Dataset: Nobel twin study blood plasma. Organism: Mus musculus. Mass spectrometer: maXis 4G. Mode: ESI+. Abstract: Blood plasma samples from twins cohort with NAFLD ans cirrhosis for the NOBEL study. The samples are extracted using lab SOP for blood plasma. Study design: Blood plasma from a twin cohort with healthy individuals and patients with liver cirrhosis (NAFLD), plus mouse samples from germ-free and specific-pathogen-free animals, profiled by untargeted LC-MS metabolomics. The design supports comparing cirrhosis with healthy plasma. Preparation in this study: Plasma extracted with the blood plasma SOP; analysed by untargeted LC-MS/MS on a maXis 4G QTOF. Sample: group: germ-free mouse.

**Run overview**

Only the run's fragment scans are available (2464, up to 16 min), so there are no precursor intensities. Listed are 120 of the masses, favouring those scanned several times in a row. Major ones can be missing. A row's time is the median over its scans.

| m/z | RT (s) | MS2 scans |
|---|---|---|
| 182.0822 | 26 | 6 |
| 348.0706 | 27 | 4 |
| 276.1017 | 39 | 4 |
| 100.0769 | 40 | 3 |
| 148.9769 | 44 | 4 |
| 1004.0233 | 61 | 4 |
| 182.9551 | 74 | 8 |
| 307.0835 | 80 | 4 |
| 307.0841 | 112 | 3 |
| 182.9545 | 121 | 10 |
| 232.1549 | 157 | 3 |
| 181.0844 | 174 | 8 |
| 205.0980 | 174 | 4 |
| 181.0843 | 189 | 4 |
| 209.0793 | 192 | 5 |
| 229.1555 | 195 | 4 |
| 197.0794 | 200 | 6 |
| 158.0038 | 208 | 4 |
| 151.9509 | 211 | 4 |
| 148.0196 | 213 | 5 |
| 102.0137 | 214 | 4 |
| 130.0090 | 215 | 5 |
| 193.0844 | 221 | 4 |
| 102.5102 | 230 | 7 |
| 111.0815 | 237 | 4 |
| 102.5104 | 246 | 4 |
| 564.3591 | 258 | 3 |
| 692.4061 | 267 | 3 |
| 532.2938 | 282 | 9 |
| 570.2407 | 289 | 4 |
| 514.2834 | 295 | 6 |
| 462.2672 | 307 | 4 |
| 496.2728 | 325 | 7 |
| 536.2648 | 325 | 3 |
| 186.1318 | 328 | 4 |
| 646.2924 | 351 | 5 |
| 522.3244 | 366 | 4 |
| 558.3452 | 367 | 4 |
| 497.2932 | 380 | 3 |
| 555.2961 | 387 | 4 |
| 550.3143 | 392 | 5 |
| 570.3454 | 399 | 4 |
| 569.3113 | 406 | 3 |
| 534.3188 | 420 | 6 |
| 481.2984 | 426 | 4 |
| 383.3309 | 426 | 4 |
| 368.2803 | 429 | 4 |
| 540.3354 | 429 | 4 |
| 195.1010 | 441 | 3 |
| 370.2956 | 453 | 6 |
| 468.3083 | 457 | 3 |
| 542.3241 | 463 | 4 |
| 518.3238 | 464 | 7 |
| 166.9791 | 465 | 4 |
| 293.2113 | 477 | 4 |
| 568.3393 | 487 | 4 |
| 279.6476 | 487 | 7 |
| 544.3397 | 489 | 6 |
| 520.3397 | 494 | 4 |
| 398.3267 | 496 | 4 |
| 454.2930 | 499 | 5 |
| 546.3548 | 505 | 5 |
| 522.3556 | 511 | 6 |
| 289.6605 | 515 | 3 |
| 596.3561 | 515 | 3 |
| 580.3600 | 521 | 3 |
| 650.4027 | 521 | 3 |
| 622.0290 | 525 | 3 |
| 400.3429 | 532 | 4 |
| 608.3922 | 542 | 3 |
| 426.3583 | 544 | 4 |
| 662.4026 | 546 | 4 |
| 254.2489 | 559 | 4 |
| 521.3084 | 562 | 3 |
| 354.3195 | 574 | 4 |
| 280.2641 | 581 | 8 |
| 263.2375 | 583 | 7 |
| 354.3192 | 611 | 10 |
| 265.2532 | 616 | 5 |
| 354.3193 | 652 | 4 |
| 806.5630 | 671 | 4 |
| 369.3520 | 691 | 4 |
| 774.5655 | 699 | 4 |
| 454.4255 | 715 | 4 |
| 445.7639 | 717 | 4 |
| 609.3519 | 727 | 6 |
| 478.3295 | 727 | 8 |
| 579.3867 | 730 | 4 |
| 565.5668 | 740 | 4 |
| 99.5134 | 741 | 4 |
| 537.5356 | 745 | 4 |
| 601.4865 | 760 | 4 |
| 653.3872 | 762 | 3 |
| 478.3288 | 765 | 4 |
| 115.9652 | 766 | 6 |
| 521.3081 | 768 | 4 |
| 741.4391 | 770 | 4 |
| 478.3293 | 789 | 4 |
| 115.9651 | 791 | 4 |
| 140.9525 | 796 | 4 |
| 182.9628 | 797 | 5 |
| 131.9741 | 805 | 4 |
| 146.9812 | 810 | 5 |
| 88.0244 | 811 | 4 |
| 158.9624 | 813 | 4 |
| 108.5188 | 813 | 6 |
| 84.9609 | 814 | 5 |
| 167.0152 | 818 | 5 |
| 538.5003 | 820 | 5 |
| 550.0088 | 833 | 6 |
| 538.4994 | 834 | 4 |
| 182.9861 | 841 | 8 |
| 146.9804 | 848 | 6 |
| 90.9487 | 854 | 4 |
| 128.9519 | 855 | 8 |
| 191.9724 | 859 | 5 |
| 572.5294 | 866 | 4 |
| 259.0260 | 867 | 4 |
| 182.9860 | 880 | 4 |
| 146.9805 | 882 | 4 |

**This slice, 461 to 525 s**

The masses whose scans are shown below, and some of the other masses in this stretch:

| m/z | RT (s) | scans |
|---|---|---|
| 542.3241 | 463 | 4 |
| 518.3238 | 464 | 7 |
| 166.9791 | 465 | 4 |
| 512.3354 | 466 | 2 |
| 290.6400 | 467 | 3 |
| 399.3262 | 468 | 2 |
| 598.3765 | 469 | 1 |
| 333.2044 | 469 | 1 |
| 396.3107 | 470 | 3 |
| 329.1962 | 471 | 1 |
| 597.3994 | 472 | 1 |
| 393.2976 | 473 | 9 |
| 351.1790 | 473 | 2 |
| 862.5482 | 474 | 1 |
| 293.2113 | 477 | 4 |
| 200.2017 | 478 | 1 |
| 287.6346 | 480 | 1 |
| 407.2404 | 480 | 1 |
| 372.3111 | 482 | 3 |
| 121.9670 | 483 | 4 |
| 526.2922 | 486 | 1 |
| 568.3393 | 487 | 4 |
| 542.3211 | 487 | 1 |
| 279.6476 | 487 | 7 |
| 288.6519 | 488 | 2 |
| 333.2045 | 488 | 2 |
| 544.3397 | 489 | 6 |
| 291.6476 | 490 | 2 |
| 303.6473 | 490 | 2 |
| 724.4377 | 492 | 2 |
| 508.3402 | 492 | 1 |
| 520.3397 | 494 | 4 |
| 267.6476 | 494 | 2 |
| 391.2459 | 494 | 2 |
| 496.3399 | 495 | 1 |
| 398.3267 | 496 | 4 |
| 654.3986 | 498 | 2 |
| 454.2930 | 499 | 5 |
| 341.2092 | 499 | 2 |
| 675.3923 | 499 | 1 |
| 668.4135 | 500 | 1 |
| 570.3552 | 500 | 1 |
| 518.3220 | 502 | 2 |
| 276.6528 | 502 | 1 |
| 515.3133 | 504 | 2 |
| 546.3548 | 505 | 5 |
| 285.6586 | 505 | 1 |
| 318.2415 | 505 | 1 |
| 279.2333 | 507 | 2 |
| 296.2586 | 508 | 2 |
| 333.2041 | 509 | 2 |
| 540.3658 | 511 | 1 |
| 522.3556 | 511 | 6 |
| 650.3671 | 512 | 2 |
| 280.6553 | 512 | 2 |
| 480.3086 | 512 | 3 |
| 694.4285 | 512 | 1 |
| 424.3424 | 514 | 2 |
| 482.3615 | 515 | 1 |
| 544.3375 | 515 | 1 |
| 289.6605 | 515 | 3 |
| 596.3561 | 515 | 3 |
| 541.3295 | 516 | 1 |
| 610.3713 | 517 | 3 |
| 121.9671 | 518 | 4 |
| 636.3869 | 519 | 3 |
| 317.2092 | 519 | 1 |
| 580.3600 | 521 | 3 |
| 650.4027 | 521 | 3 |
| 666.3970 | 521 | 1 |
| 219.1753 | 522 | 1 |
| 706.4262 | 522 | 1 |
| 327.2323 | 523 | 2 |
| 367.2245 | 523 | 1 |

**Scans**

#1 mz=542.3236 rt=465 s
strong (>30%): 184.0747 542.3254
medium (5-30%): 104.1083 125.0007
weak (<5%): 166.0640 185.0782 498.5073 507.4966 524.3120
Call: [M+H]+ of LPC 20:5, C28H48NO7P (rule-based lipid annotation).
Peak assignments:
542.3254 = C28H49NO7P+ (precursor)
184.0747 = C5H15NO4P+
166.0640 = C5H13NO3P+
125.0007 = C2H6O4P+
104.1083 = C5H14NO+

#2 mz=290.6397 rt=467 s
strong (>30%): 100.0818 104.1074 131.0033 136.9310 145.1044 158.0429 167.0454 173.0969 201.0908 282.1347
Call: No formula scored well. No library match.

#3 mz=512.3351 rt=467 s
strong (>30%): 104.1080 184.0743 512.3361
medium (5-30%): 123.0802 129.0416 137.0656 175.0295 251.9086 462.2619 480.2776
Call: The ion is C24H51NO8P+. A better scan would help confirm this.

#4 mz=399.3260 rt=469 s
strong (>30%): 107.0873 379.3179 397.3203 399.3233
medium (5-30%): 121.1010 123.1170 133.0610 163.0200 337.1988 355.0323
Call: No formula scored well. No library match.

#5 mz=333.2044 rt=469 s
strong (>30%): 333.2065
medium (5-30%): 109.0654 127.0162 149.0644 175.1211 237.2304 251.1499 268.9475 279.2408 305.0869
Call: No formula scored well. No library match.

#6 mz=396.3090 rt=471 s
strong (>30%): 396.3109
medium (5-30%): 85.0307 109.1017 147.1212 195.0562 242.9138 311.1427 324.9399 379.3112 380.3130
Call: Best ion formula, uncertain: C23H42NO4+. A better scan would help confirm this.

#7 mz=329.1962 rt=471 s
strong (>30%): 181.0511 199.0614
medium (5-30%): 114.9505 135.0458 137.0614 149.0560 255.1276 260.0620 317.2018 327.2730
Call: Ion C17H29O6+, likely [M+H]+ of C17H28O6; structure open. (p = 0.72).
Candidates for C17H28O6 [M+H]+, with the chance of each:
CC(C)(C)OC(=O)C1CCC(C(=O)OC(C)(C)C)C(C(=O)O)C1, p=9%
C=C(CCCC(C(=O)OC(C)(C)C)C(=O)OC(C)(C)C)C(=O)O, p=6%
COC1(OC)CC2(C1)CC(C(=O)OC(C)C)(C(=O)OC(C)C)C2, p=5%
CC(C)(C)OC(=O)C1CCC(C(=O)O)CC1C(=O)OC(C)(C)C, p=5%
CC(C)(C)OC(=O)C1CCCC(C(=O)OC(C)(C)C)C1C(=O)O, p=5%
none of these, p=70%
Peak assignments:
199.0614 = C9H11O5+
181.0511 = C9H9O4+
137.0614 = C8H9O2+
135.0458 = C8H7O2+

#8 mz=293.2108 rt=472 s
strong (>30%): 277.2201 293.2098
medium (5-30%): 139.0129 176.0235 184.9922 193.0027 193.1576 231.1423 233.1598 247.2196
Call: No formula scored well. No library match.

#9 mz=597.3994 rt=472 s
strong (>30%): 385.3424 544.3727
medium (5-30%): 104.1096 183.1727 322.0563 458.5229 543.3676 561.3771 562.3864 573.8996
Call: The ion is C33H57O9+. A better scan would help confirm this. Some main peaks are unassigned, so the spectrum may be mixed.

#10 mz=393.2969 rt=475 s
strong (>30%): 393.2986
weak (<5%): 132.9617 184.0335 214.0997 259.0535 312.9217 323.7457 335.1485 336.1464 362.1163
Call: Best ion formula, uncertain: C22H42NaO4+. Another ion of the same compound would help confirm this.

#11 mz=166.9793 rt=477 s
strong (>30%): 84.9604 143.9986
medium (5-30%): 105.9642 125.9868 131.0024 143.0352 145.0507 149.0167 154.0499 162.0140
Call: Reads as iron adduct ion (FeC6H7O2+). (p = 0.90)

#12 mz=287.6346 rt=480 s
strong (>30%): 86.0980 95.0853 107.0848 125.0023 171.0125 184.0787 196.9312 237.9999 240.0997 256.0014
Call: No formula scored well. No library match.

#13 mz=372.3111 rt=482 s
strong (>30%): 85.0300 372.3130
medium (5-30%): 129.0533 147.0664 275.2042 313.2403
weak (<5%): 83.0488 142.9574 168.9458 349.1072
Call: Best ion formula, uncertain: C21H42NO4+.

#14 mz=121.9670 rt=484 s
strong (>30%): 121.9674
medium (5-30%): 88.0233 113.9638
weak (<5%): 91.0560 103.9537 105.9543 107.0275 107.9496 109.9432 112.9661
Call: Reads as inorganic or metal-containing ion. (p = 0.65)

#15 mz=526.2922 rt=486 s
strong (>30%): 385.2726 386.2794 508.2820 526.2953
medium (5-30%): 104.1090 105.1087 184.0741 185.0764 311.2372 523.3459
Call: Best ion formula, uncertain: C27H45NO7P+.

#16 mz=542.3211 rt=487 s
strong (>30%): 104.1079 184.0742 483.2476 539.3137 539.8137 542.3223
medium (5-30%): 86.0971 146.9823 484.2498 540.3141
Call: Probably LPC 18:2, C26H50NO7P, as [M+Na]+.

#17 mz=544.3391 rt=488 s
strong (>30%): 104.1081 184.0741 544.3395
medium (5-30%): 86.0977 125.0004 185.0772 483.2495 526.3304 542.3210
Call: Probably LPC 20:4, C28H50NO7P, as [M+H]+. (p = 0.73).
Peak assignments:
544.3395 = C28H51NO7P+ (precursor)
526.3304 = C28H49NO6P+
184.0741 = C5H15NO4P+
125.0004 = C2H6O4P+
104.1081 = C5H14NO+
86.0977 = C5H12N+

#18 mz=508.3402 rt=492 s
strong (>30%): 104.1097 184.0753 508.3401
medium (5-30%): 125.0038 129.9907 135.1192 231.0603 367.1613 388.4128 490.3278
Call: Probably LPC 17:1, C25H50NO7P, as [M+H]+.

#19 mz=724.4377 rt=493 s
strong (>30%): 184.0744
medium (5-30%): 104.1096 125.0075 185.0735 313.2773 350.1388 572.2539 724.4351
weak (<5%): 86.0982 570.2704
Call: Formula candidates: C35H67NO12P+, score 0.65. Top candidate: [M+H]+ of C35H66NO12P. Under C35H67NO12P+: fragments: 570.2704 C24H45NO12P+, 313.2773 C19H37O3+, 184.0744 C5H15NO4P+. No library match.

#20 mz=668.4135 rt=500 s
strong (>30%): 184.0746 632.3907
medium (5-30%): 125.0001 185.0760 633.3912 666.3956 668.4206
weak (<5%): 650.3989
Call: Best ion formula, uncertain: C32H63NO11P+. Another ion of the same compound would help confirm this. (p = 0.64).
Peak assignments:
668.4206 = C32H63NO11P+ (precursor)
184.0746 = C5H15NO4P+
125.0001 = C2H6O4P+

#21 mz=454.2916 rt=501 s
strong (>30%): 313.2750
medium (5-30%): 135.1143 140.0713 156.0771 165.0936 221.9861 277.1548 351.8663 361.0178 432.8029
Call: Best ion formula, uncertain: C21H45NO7P+.

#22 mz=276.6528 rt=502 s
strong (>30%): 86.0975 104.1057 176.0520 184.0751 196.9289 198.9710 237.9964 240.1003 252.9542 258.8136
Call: No formula scored well. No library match.

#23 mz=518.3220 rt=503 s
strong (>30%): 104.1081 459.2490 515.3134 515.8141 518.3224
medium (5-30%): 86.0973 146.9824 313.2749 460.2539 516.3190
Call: Probably LPC 16:0, C24H50NO7P, as [M+Na]+. (p = 0.89).
Peak assignments:
459.2490 = C21H41NaO7P+
313.2749 = C19H37O3+
146.9824 = C2H5NaO4P+
104.1081 = C5H14NO+
86.0973 = C5H12N+

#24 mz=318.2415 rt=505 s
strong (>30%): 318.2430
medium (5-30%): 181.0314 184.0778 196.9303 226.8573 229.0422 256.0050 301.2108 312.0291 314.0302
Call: Best ion formula, uncertain: C18H33NNaO2+. Another ion of the same compound would help confirm this.

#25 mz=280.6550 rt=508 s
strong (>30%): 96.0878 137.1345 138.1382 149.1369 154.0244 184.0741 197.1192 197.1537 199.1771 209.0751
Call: Reads as inorganic or metal-containing ion. A better scan would help confirm this. (p = 0.75)

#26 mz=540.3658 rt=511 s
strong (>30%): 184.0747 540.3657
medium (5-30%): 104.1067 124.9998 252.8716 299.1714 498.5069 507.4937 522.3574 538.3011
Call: Best ion formula, uncertain: C26H55NO8P+. (p = 0.83). Class: Glycerophospholipids.
Peak assignments:
540.3657 = C26H55NO8P+ (precursor)
522.3574 = C26H53NO7P+
184.0747 = C5H15NO4P+
124.9998 = C2H6O4P+
104.1067 = C5H14NO+

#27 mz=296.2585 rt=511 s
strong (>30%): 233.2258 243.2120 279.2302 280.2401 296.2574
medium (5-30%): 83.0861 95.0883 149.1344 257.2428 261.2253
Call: No formula scored well. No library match.

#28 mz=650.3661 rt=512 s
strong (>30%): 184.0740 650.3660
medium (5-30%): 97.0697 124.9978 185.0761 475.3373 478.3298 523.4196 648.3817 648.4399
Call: Best ion formula, uncertain: C31H57NO11P+. (p = 0.64). Class: Glycerophospholipids.
Peak assignments:
650.3660 = C31H57NO11P+ (precursor)
478.3298 = C24H49NO6P+
475.3373 = C29H48O3P+
184.0740 = C5H15NO4P+

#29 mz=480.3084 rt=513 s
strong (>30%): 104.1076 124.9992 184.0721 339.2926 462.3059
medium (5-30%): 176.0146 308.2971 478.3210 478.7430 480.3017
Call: The ion is C23H47NO7P+.

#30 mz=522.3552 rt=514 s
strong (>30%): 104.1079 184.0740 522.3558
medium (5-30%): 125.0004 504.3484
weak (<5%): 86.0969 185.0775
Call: lysophosphatidylcholine; LPC 18:1; C26H52NO7P; [M+H]+.
Peak assignments:
522.3558 = C26H53NO7P+ (precursor)
504.3484 = C26H51NO6P+
184.0740 = C5H15NO4P+
125.0004 = C2H6O4P+
104.1079 = C5H14NO+
86.0969 = C5H12N+

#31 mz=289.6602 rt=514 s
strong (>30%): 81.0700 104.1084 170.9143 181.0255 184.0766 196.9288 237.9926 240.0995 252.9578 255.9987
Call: No formula scored well. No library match.

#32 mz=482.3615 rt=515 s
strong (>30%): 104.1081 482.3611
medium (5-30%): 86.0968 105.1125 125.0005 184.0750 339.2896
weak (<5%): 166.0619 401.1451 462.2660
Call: Probably LPC O-16:0, C24H52NO6P, as [M+H]+. A better scan would help confirm this. (p = 0.85).
Peak assignments:
482.3611 = C24H53NO6P+ (precursor)
339.2896 = C21H39O3+
184.0750 = C5H15NO4P+
125.0005 = C2H6O4P+
104.1081 = C5H14NO+
86.0968 = C5H12N+

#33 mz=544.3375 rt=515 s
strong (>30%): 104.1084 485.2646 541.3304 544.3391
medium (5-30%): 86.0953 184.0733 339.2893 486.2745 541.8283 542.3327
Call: Comes out with scan 30, and the two masses fit one molecule, C26H52NO7P, as [M+H]+ there and [M+Na]+ here. So this ion is probably C26H52NNaO7P+.
Peak assignments:
544.3391 = C26H52NNaO7P+ (precursor)
485.2646 = C23H43NaO7P+
339.2893 = C19H40NaO3+
104.1084 = C5H14NO+

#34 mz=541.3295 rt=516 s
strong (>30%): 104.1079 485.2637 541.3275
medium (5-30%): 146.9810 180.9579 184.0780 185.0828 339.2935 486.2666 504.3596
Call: Best ion formula, uncertain: C27H51NaO7P+. Another ion of the same compound would help confirm this.

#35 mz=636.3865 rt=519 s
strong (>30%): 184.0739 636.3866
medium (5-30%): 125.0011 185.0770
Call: Best ion formula, uncertain: C31H59NO10P+.
Peak assignments:
636.3866 = C31H59NO10P+ (precursor)
184.0739 = C5H15NO4P+
125.0011 = C2H6O4P+

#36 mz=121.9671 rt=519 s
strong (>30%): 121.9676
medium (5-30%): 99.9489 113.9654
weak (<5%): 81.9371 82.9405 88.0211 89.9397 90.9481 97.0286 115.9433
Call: Reads as inorganic or metal-containing ion. (p = 0.80)

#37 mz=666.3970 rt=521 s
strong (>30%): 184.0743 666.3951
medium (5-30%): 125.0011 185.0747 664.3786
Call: A weak lead: PC 24:2;O3, C32H60NO11P, [M+H]+. (p = 0.55).
Peak assignments:
666.3951 = C32H61NO11P+ (precursor)
184.0743 = C5H15NO4P+
125.0011 = C2H6O4P+

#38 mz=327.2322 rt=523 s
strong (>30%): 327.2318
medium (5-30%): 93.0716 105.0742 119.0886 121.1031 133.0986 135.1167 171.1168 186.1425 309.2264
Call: The ion is C22H31O2+.

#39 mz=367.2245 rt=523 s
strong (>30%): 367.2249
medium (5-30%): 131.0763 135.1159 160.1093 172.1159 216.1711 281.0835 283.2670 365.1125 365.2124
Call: Best ion formula, uncertain: C22H32NaO3+.

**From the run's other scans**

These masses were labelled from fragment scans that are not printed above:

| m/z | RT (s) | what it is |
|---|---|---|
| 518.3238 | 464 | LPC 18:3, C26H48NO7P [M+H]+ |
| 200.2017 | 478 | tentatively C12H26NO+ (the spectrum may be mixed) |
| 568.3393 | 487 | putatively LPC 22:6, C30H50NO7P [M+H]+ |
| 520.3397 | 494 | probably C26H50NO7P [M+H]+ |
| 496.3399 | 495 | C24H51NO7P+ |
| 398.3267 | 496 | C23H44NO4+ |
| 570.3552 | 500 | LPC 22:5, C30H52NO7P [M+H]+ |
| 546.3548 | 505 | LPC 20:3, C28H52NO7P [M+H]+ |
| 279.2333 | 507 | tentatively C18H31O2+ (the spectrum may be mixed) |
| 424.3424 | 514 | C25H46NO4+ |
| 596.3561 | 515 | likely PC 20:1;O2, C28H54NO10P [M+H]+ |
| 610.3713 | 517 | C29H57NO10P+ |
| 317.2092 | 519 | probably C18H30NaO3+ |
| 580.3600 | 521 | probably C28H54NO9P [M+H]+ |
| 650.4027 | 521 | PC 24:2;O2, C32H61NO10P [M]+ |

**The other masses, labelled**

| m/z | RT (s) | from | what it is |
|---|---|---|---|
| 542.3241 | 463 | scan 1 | LPC 20:5, C28H48NO7P [M+H]+ |
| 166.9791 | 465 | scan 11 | probably an iron adduct ion |
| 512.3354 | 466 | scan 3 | probably C24H51NO8P+ |
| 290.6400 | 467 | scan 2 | unknown |
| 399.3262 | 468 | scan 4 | unknown |
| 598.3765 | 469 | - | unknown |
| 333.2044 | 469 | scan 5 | unknown |
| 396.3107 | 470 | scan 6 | tentatively C23H42NO4+ |
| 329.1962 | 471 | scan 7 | probably C17H28O6 [M+H]+ |
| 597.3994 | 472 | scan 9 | probably C33H57O9+ (the spectrum may be mixed) |
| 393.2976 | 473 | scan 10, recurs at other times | tentatively C22H42NaO4+ (perhaps background, or a peak's tail) |
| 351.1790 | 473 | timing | probably [M+Na]+ of the molecule that gives 329.1962 (C17H28O6) |
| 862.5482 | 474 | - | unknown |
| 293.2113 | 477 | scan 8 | unknown |
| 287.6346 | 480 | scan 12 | unknown |
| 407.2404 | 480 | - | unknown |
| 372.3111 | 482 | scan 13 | tentatively C21H42NO4+ |
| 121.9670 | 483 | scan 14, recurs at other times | probably an inorganic or metal-containing ion (perhaps background, or a peak's tail) |
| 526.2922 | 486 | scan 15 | tentatively C27H45NO7P+ |
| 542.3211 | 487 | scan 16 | likely LPC 18:2, C26H50NO7P [M+Na]+ |
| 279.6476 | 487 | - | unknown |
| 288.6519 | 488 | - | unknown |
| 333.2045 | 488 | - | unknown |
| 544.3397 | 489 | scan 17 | likely LPC 20:4, C28H50NO7P [M+H]+ |
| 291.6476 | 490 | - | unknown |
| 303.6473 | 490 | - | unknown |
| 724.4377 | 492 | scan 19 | unknown |
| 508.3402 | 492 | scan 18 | likely LPC 17:1, C25H50NO7P [M+H]+ |
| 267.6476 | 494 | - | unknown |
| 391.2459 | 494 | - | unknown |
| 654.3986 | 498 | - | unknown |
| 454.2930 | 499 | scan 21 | tentatively C21H45NO7P+ |
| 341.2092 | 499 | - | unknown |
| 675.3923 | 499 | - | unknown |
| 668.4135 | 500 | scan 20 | tentatively C32H63NO11P+ |
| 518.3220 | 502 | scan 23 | likely LPC 16:0, C24H50NO7P [M+Na]+ |
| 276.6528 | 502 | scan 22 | unknown |
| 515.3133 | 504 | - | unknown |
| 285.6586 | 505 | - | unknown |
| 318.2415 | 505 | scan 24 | tentatively C18H33NNaO2+ |
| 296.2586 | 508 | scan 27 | unknown |
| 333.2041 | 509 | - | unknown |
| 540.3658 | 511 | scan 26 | tentatively C26H55NO8P+ |
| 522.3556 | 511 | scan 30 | LPC 18:1, C26H52NO7P [M+H]+ |
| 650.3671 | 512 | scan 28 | tentatively C31H57NO11P+ |
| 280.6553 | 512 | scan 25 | probably an inorganic or metal-containing ion |
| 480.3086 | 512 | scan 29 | probably C23H47NO7P+ |
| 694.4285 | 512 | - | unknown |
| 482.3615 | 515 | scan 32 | likely LPC O-16:0, C24H52NO6P [M+H]+ |
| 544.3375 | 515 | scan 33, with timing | probably [M+Na]+ of the molecule that gives 522.3556 (LPC 18:1) |
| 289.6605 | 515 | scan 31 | unknown |
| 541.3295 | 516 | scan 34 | tentatively C27H51NaO7P+ |
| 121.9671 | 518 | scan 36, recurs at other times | probably an inorganic or metal-containing ion (perhaps background, or a peak's tail) |
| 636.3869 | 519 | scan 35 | tentatively C31H59NO10P+ |
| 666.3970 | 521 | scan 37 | tentatively PC 24:2;O3, C32H60NO11P [M+H]+ |
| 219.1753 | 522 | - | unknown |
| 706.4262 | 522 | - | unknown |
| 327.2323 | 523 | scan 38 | probably C22H31O2+ |
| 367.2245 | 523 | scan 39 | tentatively C22H32NaO3+ |

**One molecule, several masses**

- At 471 s, 2 masses probably come from one molecule, C17H28O6: 329.1962 [M+H]+ and 351.1790 [M+Na]+.
- At 511 s, 2 masses probably come from one molecule, LPC 18:1 (C26H52NO7P): 522.3556 [M+H]+ and 544.3375 [M+Na]+.